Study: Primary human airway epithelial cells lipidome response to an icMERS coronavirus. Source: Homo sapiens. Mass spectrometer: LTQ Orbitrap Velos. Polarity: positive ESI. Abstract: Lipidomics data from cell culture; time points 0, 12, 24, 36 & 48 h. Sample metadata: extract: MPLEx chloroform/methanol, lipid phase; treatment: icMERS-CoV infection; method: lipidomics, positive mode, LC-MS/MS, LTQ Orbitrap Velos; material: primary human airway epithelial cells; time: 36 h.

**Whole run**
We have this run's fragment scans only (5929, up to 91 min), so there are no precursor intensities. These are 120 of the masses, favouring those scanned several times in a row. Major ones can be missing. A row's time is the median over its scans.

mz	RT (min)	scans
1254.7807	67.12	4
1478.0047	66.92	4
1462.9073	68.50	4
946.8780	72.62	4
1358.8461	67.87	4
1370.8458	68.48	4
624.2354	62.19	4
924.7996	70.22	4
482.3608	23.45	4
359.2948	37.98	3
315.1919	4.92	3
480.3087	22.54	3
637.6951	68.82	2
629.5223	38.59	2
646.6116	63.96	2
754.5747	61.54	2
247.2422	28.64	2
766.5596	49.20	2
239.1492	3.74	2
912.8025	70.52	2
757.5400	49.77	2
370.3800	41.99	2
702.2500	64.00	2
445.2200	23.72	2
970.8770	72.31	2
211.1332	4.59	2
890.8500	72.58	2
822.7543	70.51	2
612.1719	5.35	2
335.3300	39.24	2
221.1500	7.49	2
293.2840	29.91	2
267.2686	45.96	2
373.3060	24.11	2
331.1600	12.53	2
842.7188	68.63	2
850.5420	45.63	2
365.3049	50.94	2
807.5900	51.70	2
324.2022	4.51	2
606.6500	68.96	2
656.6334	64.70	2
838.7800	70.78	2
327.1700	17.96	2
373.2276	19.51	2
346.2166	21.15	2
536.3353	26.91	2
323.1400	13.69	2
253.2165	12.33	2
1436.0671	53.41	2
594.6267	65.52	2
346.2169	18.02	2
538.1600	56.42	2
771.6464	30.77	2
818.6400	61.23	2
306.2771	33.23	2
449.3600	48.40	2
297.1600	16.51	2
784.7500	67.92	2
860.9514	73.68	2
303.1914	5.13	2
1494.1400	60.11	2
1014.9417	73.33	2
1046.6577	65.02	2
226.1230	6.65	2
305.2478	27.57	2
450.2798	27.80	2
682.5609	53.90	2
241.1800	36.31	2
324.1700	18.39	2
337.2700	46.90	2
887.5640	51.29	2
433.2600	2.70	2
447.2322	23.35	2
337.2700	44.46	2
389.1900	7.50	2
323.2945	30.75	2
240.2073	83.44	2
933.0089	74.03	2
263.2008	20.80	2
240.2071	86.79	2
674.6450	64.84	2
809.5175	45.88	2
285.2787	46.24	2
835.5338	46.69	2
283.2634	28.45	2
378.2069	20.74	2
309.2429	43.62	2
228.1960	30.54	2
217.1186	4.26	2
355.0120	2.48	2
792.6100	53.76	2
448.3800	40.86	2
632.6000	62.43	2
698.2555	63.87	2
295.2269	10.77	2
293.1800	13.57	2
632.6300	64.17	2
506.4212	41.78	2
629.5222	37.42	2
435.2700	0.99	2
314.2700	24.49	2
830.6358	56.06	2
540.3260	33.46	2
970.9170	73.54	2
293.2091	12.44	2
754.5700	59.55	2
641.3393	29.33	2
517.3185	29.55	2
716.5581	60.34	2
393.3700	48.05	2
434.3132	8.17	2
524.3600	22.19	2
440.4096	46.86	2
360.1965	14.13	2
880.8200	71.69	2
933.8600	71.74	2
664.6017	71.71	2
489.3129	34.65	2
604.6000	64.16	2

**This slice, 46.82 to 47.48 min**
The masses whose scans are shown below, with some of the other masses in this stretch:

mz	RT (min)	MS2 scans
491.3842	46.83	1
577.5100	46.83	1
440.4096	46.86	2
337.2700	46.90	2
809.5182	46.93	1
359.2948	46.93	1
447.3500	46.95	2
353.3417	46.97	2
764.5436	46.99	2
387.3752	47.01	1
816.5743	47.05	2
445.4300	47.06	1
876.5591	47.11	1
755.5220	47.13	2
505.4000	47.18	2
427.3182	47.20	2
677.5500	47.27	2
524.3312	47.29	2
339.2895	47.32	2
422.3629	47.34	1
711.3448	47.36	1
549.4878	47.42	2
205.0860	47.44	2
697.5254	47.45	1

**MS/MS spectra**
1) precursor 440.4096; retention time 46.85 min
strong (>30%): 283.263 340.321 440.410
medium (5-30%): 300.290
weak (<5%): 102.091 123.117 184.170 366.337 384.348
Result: Assigned ions: 340.321 C21H42NO2+, 300.290 C18H38NO2+, 283.263 C18H35O2+. Likely formula C27H53NO3 ([M+H]+, ion C27H54NO3+).
Possible structures for C27H53NO3 [M+H]+ (probability):
CCCCCCCCCCCCCCCC(=O)OCCN1C(C)(C)CC(O)CC1(C)C (in silico), p=0.20
not listed, p=0.80

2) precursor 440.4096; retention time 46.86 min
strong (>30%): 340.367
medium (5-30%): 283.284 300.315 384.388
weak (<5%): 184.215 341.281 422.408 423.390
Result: Ion formula C27H54NO3+; adduct and structure open. A better scan would help confirm this.

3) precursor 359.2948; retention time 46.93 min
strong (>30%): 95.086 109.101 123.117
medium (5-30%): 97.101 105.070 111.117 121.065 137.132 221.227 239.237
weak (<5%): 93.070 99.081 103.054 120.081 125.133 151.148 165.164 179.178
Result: Assigned ions: 109.101 C8H13+, 95.086 C7H11+. Ion formula C24H39O2+; adduct and structure open.
Possible structures (probability):
1-Phenyloctadecane-1,3-dione, CCCCCCCCCCCCCCCC(=O)CC(=O)c1ccccc1 as [M+H]+, p=0.07
[(2R)-2-hydroxy-2-phenylethyl] hexadecanoate, CCCCCCCCCCCCCCCC(=O)OCC(O)c1ccccc1 as [M+H-H2O]+, p=0.04
(4-ethenylphenyl) hexadecanoate, C=Cc1ccc(OC(=O)CCCCCCCCCCCCCCC)cc1 as [M+H]+, p=0.03
[(Z)-2-phenylethenyl] hexadecanoate, CCCCCCCCCCCCCCCC(=O)OC=Cc1ccccc1 as [M+H]+ (in silico), p=0.03
not listed, p=0.83

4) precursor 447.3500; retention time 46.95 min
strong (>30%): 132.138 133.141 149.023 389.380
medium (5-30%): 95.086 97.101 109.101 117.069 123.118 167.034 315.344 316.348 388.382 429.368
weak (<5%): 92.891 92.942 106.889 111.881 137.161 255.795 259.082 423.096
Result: Low-mass fragments fit 132.138 C7H18NO+, 123.118 C9H15+, 109.101 C8H13+, 97.101 C7H13+, 95.086 C7H11+. No formula scored well. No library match.

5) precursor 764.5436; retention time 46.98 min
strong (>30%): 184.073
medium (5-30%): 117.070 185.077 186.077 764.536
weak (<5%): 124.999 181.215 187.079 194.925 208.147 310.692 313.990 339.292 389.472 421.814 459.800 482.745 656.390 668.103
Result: Ion formula probably C40H79NO10P+. A better scan would help confirm this.

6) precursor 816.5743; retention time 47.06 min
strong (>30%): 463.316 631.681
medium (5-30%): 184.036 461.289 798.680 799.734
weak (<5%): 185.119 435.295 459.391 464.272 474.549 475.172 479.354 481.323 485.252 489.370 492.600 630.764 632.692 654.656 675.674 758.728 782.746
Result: Ion formula probably C44H83NO10P+. A better scan would help confirm this. Much of the strong signal is not assigned to this ion.

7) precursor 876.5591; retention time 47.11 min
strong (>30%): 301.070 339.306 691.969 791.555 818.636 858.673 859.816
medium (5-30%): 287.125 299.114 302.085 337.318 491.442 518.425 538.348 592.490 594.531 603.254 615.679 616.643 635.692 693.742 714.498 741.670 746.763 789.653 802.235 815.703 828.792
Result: Ion formula probably C45H83NO13P+. Much of the strong signal is not assigned to this ion.

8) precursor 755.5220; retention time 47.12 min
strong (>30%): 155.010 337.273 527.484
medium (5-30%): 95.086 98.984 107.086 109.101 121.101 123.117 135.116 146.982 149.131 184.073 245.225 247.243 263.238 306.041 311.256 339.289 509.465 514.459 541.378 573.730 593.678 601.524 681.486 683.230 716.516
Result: Ion formula probably C42H76O9P+.

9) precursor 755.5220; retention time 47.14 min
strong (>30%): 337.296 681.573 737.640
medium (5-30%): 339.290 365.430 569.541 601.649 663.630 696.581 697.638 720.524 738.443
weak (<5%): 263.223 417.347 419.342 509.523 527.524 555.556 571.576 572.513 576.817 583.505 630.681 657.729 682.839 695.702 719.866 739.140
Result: Ion formula probably C42H76O9P+. Much of the strong signal is not assigned to this ion.

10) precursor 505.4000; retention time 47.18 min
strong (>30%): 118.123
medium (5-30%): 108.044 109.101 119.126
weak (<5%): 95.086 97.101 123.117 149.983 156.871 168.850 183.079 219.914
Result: Formula candidates: C30H53N2O4+, score 0.85. If right, neutral C30H52N2O4, [M+H]+. If C30H53N2O4+: fragments: 118.123 C6H16NO+, 109.101 C8H13+, 108.044 C6H6NO+. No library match.

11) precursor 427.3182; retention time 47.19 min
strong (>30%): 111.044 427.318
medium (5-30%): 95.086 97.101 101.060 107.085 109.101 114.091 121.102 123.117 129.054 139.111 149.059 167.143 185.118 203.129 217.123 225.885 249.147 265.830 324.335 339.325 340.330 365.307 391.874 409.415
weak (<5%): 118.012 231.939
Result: Ion formula probably C26H44NaO3+. Another ion of the same compound would help confirm this.

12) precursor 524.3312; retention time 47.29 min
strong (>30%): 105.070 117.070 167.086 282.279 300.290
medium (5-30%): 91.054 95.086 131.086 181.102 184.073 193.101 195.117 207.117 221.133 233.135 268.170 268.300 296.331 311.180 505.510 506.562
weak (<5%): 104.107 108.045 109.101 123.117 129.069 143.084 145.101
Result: Low-mass fragments fit 131.086 C10H11+, 117.070 C9H9+, 105.070 C8H9+, 95.086 C7H11+, 91.054 C7H7+. Often a marker: 91.054 (benzyl or tropylium); isomers are possible. No formula scored well. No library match.

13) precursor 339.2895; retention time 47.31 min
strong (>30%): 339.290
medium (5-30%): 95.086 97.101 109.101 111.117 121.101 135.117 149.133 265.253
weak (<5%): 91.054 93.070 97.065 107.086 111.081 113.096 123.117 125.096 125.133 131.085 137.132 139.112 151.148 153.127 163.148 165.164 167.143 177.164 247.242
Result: Fragments: 97.101 C7H13+, 95.086 C7H11+. Likely formula C21H40O4 ([M+H-H2O]+, ion C21H39O3+).

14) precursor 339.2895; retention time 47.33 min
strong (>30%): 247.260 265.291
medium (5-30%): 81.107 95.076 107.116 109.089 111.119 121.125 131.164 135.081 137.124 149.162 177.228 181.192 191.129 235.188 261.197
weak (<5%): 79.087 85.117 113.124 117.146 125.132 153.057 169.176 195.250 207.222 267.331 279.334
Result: Ion formula C21H39O3+; adduct and structure open. A better scan would help confirm this.

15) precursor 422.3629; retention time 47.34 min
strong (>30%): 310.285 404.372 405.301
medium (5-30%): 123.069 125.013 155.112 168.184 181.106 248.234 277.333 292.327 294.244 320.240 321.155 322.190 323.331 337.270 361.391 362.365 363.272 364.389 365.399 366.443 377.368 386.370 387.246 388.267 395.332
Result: Ion formula probably C26H48NO3+. A better scan would help confirm this. Much of the strong signal is not assigned to this ion.

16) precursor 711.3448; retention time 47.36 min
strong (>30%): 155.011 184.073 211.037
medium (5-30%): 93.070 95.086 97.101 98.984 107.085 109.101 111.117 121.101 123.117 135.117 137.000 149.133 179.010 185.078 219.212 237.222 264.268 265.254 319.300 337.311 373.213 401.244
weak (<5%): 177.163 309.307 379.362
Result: Low-mass fragments fit 135.117 C10H15+, 121.101 C9H13+, 109.101 C8H13+, 97.101 C7H13+, 95.086 C7H11+. No formula scored well. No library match.

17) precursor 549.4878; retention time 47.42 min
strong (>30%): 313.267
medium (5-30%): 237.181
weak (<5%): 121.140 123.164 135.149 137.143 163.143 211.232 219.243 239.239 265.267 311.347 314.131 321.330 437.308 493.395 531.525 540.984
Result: Ion formula C35H65O4+; adduct and structure open. A better scan would help confirm this. Much of the strong signal is not assigned to this ion.

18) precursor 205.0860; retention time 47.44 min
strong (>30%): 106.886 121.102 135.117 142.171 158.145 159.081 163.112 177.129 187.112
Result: Mass differences fit CH2O2 to 159.081. Fragment formulas: 159.081 C11H11O+, 121.102 C9H13+. Ion formula probably C12H13O3+.

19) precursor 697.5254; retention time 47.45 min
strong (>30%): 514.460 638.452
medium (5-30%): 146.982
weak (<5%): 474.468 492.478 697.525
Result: [M+Na]+ of SM 32:1;O2, C37H75N2O6P.

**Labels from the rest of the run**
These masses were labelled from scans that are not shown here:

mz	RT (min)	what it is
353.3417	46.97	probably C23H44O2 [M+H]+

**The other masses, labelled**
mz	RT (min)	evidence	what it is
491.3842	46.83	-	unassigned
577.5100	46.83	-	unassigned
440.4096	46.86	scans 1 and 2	probably C27H53NO3 [M+H]+
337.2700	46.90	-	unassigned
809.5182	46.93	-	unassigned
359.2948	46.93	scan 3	C24H39O2+
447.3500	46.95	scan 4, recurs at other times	unassigned (perhaps background, or a peak's tail)
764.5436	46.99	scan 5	tentatively C40H79NO10P+
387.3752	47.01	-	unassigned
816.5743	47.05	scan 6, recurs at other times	tentatively C44H83NO10P+ (the spectrum may be mixed) (perhaps background, or a peak's tail)
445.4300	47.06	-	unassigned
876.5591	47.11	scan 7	tentatively C45H83NO13P+ (the spectrum may be mixed)
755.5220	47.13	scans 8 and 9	tentatively C42H76O9P+
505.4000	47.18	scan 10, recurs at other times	unassigned (perhaps background, or a peak's tail)
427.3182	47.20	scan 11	tentatively C26H44NaO3+
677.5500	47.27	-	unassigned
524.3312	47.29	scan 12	unassigned
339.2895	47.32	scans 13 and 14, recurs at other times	probably C21H40O4 [M+H-H2O]+ (perhaps background, or a peak's tail)
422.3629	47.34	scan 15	tentatively C26H48NO3+ (the spectrum may be mixed)
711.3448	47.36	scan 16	unassigned
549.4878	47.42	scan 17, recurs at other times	probably C35H65O4+ (the spectrum may be mixed) (perhaps background, or a peak's tail)
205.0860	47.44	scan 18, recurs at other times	tentatively C12H13O3+ (perhaps background, or a peak's tail)
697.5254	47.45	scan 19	SM 32:1;O2, C37H75N2O6P [M+Na]+